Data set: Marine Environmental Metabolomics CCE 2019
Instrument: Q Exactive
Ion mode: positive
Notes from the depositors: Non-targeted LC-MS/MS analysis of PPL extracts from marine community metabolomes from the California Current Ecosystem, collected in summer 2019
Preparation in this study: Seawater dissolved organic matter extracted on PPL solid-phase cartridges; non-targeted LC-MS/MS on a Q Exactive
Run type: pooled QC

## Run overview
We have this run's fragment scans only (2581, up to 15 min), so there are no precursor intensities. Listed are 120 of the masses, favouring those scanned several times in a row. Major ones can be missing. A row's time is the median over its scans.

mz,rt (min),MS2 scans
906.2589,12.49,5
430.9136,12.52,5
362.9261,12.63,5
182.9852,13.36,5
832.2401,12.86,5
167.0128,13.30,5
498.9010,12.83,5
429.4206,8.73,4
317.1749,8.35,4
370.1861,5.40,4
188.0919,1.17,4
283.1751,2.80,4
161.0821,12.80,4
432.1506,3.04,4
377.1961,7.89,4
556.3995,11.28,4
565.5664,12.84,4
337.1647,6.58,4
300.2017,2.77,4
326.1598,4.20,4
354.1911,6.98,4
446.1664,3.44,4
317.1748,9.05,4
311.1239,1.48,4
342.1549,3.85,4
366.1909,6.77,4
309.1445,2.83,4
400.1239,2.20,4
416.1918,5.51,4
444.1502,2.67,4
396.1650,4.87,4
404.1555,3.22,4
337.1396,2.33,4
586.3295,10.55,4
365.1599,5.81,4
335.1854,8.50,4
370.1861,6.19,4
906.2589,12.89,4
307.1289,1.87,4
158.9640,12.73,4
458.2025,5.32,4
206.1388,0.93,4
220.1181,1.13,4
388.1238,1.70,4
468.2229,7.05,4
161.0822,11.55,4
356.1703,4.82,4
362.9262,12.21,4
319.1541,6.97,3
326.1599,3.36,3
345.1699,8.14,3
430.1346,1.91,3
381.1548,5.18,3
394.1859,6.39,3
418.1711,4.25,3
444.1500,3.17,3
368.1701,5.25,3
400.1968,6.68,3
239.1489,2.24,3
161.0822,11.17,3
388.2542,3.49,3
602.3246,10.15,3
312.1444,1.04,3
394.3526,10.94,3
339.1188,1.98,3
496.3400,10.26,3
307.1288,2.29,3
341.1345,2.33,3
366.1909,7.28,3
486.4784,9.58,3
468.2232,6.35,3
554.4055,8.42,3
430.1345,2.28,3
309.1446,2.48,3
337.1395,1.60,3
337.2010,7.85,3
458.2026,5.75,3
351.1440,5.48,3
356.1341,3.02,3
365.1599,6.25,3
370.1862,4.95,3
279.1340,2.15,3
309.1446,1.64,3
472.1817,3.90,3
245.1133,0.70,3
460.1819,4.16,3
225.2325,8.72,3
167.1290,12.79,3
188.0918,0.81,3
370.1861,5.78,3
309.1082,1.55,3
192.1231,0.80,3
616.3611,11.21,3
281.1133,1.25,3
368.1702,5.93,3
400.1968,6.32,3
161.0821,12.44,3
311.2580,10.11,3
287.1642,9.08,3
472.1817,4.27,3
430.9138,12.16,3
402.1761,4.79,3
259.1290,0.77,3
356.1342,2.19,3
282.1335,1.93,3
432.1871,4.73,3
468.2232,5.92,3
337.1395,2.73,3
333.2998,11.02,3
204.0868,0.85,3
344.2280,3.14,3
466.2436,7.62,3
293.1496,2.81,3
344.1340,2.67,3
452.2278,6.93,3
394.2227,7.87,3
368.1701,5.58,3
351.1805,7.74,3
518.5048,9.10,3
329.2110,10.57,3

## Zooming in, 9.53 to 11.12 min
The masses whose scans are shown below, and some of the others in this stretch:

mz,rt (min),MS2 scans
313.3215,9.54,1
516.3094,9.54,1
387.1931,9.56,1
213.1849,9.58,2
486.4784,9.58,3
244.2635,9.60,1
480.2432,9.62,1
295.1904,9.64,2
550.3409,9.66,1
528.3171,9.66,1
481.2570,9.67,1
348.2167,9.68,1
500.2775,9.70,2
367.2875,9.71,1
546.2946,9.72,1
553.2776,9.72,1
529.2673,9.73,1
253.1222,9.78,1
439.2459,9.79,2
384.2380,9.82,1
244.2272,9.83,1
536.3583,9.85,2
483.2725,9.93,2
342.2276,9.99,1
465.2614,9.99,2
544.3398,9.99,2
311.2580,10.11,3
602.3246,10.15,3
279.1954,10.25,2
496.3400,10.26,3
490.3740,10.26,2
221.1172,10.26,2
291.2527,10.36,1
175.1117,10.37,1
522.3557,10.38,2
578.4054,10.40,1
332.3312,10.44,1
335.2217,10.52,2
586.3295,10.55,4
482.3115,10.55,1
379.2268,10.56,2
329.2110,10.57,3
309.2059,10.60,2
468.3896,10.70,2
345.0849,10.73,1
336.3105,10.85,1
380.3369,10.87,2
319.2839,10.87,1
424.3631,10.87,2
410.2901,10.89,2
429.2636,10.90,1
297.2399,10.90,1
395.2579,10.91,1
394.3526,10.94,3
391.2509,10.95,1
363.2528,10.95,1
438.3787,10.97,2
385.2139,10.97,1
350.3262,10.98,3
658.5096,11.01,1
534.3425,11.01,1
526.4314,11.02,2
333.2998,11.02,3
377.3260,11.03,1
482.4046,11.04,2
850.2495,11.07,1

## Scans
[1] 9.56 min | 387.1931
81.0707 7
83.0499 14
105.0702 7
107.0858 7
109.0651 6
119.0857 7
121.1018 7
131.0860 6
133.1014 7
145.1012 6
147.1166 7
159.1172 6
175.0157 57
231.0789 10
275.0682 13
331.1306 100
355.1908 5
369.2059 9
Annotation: Losses from the precursor: C4H8 to 331.1306. Best ion formula, uncertain: C21H32KO4+. A better scan would help confirm this.

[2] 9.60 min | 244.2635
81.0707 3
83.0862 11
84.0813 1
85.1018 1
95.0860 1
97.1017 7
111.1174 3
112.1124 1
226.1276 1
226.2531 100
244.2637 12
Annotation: Losses from the precursor: H2O to 226.2531. Assigned product ions: 226.2531 C15H32N+, 97.1017 C7H13+, 83.0862 C6H11+. Tentatively the lipid SPB 15:0;O (C15H33NO, [M+H]+). Confidence 0.59.

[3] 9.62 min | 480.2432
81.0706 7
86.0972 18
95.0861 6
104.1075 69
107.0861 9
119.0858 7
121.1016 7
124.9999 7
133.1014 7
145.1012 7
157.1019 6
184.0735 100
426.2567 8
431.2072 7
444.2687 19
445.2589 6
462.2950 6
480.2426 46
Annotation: Losses from the precursor: HCl to 444.2687. Low-mass fragments fit 133.1014 C10H13+, 107.0861 C8H11+, 104.1075 C5H14NO+, 86.0972 C5H12N+, 81.0706 C6H9+. No formula scored well. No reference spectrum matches.

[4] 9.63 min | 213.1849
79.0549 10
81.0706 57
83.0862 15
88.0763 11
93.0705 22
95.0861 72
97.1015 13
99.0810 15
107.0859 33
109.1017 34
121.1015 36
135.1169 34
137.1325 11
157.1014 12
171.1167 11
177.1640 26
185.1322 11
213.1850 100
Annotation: Losses from the precursor: 2 H2O to 177.1640. Ion C13H25O2+, likely [M+H]+ of C13H24O2; structure open. Confidence 0.90.

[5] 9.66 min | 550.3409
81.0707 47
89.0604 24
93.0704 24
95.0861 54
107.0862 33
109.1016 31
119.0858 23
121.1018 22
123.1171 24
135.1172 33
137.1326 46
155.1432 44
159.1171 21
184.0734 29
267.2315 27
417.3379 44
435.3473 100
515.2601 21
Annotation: Ion C27H52NO8S+, likely [M+NH4]+ of C27H48O8S; structure open. A better scan would help confirm this. Confidence 0.83.

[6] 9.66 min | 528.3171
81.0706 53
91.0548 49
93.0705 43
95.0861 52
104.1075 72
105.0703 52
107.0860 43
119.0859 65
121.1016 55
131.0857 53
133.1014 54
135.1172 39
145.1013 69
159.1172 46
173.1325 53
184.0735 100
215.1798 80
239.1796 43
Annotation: Low-mass fragments fit 133.1014 C10H13+, 121.1016 C9H13+, 119.0859 C9H11+, 104.1075 C5H14NO+, 81.0706 C6H9+. No formula scored well. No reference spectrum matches.

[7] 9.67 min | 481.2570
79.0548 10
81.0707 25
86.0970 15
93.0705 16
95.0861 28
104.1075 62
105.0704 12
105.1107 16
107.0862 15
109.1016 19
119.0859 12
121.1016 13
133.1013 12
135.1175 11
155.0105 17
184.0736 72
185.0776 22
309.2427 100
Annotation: Low-mass fragments fit 109.1016 C8H13+, 104.1075 C5H14NO+, 95.0861 C7H11+, 93.0705 C7H9+, 81.0707 C6H9+. No formula scored well. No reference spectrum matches.

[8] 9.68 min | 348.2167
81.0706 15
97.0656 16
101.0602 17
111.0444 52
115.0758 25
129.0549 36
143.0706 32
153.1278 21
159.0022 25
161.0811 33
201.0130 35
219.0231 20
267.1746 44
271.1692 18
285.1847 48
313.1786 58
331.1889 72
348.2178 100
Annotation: Fragments: 267.1746 C19H23O+, 161.0811 C7H13O4+, 129.0549 C6H9O3+, 111.0444 C6H7O2+. Ion C20H30NO4+, likely [M+NH4]+ of C20H26O4; structure open. Confidence 0.71.

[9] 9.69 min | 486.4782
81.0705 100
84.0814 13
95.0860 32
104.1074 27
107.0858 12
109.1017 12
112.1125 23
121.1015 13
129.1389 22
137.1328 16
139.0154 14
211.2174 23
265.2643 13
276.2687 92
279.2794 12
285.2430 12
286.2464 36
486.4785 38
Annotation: Ion C32H60N3+, likely [M+H]+ of C32H59N3; structure open. A better scan would help confirm this. Confidence 0.73.

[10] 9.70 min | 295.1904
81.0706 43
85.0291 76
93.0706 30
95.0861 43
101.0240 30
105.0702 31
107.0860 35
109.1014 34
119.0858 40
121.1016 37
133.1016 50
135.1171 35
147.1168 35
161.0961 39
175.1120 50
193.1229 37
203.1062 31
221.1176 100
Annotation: The ion is C17H27O4+. A better scan would help confirm this. Confidence 0.97.

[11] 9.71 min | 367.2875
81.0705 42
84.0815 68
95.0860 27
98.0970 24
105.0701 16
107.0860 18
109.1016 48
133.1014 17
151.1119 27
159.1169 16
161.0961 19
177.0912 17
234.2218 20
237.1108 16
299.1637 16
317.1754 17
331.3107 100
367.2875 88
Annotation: Low-mass fragments fit 151.1119 C10H15O+, 109.1016 C8H13+, 95.0860 C7H11+, 84.0815 C5H10N+, 81.0705 C6H9+. No formula scored well. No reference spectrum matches.

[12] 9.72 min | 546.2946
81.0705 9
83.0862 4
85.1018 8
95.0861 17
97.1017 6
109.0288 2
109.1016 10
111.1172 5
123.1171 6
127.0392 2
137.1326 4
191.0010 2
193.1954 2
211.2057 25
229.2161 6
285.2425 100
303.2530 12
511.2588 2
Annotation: Assigned product ions: 211.2057 C14H27O+, 109.1016 C8H13+, 95.0861 C7H11+. The ion is C23H48NO11S+.

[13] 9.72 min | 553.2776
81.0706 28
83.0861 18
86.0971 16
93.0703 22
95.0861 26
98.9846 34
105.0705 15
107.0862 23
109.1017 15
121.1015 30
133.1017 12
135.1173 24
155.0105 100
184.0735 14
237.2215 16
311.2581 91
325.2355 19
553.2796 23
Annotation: Low-mass fragments fit 135.1173 C10H15+, 121.1015 C9H13+, 107.0862 C8H11+, 95.0861 C7H11+, 81.0706 C6H9+. No formula scored well. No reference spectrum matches.

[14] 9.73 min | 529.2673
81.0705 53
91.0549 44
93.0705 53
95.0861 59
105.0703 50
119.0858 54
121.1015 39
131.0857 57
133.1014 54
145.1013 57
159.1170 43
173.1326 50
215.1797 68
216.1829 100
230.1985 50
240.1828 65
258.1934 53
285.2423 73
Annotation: The ion is C23H45O11S+. Another ion of the same compound would help confirm this. Confidence 0.96.

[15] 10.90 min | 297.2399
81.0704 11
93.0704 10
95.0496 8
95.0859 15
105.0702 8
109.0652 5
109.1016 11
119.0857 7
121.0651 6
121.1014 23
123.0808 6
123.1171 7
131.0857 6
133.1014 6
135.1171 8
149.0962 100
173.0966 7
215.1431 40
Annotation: The ion is C16H34NaO3+. Another ion of the same compound would help confirm this.

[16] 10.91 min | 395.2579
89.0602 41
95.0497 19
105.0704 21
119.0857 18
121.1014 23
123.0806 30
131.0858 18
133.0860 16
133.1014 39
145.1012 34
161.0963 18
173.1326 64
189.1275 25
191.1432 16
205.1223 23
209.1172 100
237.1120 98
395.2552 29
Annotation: Peaks explained: 209.1172 C12H17O3+, 205.1223 C13H17O2+, 189.1275 C13H17O+, 173.1326 C13H17+, 133.1014 C10H13+, 123.0806 C8H11O+. Best ion formula, uncertain: C26H35O3+. Confidence 0.82.

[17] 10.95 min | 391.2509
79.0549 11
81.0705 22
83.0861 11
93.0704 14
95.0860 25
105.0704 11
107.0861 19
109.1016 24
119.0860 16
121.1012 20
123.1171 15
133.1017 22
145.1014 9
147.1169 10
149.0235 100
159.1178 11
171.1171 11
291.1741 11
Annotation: Ion C20H39O5S+, likely [M+H]+ of C20H38O5S; structure open. A better scan would help confirm this. Confidence 0.82.
Ranked candidates for C20H38O5S [M+H]+:
  CCCCC(CC)COC(=O)CS(=O)CC(=O)OCC(CC)CCCC (in silico): 10%
  bis(2-ethylhexyl) 2-hydroxysulfanylbutanedioate, CCCCC(CC)COC(=O)CC(SO)C(=O)OCC(CC)CCCC: 3%
  other: 87%

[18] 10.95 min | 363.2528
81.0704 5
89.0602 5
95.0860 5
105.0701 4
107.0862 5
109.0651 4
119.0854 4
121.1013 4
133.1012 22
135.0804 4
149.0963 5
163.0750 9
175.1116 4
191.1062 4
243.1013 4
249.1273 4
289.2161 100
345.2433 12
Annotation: Losses from the precursor: H2O to 345.2433. Ion C22H35O4+, likely [M+H]+ of C22H34O4; structure open.

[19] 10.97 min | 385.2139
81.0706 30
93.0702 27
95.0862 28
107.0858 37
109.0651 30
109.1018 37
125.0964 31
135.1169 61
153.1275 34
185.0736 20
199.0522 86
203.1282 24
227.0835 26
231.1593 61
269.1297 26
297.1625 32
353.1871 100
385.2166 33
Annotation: Low-mass fragments fit 153.1275 C10H17O+, 135.1169 C10H15+, 125.0964 C8H13O+, 109.1018 C8H13+, 107.0858 C8H11+. No formula scored well. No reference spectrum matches.

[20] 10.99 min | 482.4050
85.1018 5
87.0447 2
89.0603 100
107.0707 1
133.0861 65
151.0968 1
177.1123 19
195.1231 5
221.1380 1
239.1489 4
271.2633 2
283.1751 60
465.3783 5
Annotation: Fragments: 195.1231 C8H19O5+, 85.1018 C6H13+. Ion C25H56NO7+, likely [M+NH4]+ of C25H52O7; structure open. Confidence 0.89. Likely class: Organooxygen compounds.
Ranked candidates for C25H52O7 [M+NH4]+:
  CCCCCCCCCCCCCOCCOCCOCCOCCOCCOCCO: 27%
  CCCCCCCCCCCC(C)OCCOCCOCCOCCOCCOCCO (in silico): 8%
  other: 65%

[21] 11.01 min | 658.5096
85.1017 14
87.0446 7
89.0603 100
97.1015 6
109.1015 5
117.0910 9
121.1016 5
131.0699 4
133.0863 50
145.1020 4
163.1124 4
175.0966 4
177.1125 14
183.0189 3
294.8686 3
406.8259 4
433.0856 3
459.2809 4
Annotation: Assigned ions: 177.1125 C8H17O4+, 133.0863 C6H13O3+, 89.0603 C4H9O2+, 85.1017 C6H13+. Ion C33H72NO11+, likely [M+NH4]+ of C33H68O11; structure open. Confidence 0.75.
Ranked candidates for C33H68O11 [M+NH4]+:
  C13-Alcohol-10-ethoxylate, CCCCCCCCCCCCCOCCOCCOCCOCCOCCOCCOCCOCCOCCOCCO: 22%
  CCCCCCCCCCCC(C)OCCOCCOCCOCCOCCOCCOCCOCCOCCOCCO: 20%
  CC(C)CCCCCCCCCCOCCOCCOCCOCCOCCOCCOCCOCCOCCOCCO: 5%
  other: 53%

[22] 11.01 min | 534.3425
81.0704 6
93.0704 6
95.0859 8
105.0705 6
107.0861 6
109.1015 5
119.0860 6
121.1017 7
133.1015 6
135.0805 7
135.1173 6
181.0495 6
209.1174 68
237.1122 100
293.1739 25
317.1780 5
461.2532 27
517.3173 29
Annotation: Losses from the precursor: NH3 to 517.3173. Fragments: 517.3173 C30H45O7+, 237.1122 C13H17O4+, 209.1174 C12H17O3+, 95.0859 C7H11+. Ion C30H48NO7+, likely [M+NH4]+ of C30H44O7; structure open. Confidence 0.89.

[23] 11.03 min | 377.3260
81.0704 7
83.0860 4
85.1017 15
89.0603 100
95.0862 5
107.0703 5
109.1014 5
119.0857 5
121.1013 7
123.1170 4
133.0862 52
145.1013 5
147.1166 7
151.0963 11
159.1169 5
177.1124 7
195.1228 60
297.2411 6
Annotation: Fragments: 195.1228 C8H19O5+, 85.1017 C6H13+. Tentatively 2-[2-[2-(2-tridecoxyethoxy)ethoxy]ethoxy]ethanol, CCCCCCCCCCCCCOCCOCCOCCOCCO or a related isomer (C21H44O5, [M+H]+). Confidence 0.60.

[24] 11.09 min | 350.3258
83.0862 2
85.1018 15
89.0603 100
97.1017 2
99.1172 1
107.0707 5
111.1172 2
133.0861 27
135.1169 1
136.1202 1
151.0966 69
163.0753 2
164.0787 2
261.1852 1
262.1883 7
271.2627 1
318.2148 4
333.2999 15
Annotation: Losses from the precursor: NH3 to 333.2999. Assigned ions: 151.0966 C6H15O4+, 85.1018 C6H13+. Tentatively 2-[2-(2-tridecoxyethoxy)ethoxy]ethanol, CCCCCCCCCCCCCOCCOCCOCCO or a related isomer (C19H40O4, [M+NH4]+). Confidence 0.56.

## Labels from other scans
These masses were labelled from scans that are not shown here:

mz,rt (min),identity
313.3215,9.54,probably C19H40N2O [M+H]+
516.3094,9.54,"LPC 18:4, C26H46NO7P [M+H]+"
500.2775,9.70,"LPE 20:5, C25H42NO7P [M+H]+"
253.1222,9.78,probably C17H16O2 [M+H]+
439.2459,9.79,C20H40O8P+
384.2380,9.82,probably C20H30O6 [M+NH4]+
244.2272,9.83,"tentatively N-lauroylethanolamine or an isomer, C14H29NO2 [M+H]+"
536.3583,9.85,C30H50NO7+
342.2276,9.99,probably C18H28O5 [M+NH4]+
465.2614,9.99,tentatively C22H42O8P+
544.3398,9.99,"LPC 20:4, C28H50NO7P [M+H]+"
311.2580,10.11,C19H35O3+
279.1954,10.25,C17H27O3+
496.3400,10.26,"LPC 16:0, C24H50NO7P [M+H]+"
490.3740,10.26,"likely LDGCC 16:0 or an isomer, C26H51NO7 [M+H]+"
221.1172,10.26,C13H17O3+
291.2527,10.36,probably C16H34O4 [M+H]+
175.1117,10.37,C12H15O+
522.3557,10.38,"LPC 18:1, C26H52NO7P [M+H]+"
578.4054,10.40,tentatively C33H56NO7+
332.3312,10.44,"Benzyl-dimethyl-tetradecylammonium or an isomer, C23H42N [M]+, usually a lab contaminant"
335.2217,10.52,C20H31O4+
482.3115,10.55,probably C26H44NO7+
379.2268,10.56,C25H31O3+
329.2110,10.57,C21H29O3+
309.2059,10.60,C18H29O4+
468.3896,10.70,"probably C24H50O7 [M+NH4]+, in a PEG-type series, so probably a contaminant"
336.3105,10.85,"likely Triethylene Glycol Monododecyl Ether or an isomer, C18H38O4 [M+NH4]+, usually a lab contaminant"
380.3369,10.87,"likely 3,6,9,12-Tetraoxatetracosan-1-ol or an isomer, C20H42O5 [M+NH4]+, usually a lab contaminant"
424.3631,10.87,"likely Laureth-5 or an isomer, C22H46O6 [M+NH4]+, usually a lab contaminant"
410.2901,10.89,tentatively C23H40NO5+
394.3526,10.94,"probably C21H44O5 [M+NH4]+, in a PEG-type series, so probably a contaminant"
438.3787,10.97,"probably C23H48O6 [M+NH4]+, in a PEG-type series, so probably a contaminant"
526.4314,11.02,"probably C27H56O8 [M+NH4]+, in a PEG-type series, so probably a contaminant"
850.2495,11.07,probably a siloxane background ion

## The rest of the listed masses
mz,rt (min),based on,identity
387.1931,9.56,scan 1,tentatively C21H32KO4+
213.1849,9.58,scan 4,probably C13H24O2 [M+H]+
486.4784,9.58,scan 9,probably C32H59N3 [M+H]+
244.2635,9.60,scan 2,"tentatively SPB 15:0;O, C15H33NO [M+H]+"
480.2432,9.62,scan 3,unknown
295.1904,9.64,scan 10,probably C17H27O4+
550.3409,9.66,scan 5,probably C27H48O8S [M+NH4]+
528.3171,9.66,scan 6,unknown
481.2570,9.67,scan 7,unknown
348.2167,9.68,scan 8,probably C20H26O4 [M+NH4]+
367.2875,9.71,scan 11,unknown
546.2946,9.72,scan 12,probably C23H48NO11S+
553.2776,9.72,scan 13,unknown
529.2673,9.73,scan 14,probably C23H45O11S+
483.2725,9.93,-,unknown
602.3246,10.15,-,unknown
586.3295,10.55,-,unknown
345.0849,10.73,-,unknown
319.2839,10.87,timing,"probably [M+H]+ of the molecule that gives 336.3105 (likely Triethylene Glycol Monododecyl Ether or an isomer), usually a lab contaminant"
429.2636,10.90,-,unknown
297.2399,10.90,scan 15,probably C16H34NaO3+
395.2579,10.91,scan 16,tentatively C26H35O3+
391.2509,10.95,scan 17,probably C20H38O5S [M+H]+
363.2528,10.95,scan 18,probably C22H34O4 [M+H]+
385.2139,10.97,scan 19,unknown
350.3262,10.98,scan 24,"tentatively 2-[2-(2-tridecoxyethoxy)ethoxy]ethanol or an isomer, C19H40O4 [M+NH4]+, usually a lab contaminant"
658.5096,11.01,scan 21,probably C33H68O11 [M+NH4]+
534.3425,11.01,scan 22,probably C30H44O7 [M+NH4]+
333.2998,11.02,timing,"probably [M+H]+ of the molecule that gives 350.3262 (tentatively 2-[2-(2-tridecoxyethoxy)ethoxy]ethanol or an isomer), usually a lab contaminant"
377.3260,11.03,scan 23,"tentatively 2-[2-[2-(2-tridecoxyethoxy)ethoxy]ethoxy]ethanol or an isomer, C21H44O5 [M+H]+, usually a lab contaminant"
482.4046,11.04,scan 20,"probably C25H52O7 [M+NH4]+, in a PEG-type series, so probably a contaminant"

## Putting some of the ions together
- At 10.85 min, 2 masses probably come from one molecule, likely Triethylene Glycol Monododecyl Ether or an isomer (C18H38O4), usually a lab contaminant: 336.3105 [M+NH4]+ and 319.2839 [M+H]+.
- At 10.98 min, 2 masses probably come from one molecule, tentatively 2-[2-(2-tridecoxyethoxy)ethoxy]ethanol or an isomer (C19H40O4), usually a lab contaminant: 350.3262 [M+NH4]+ and 333.2998 [M+H]+.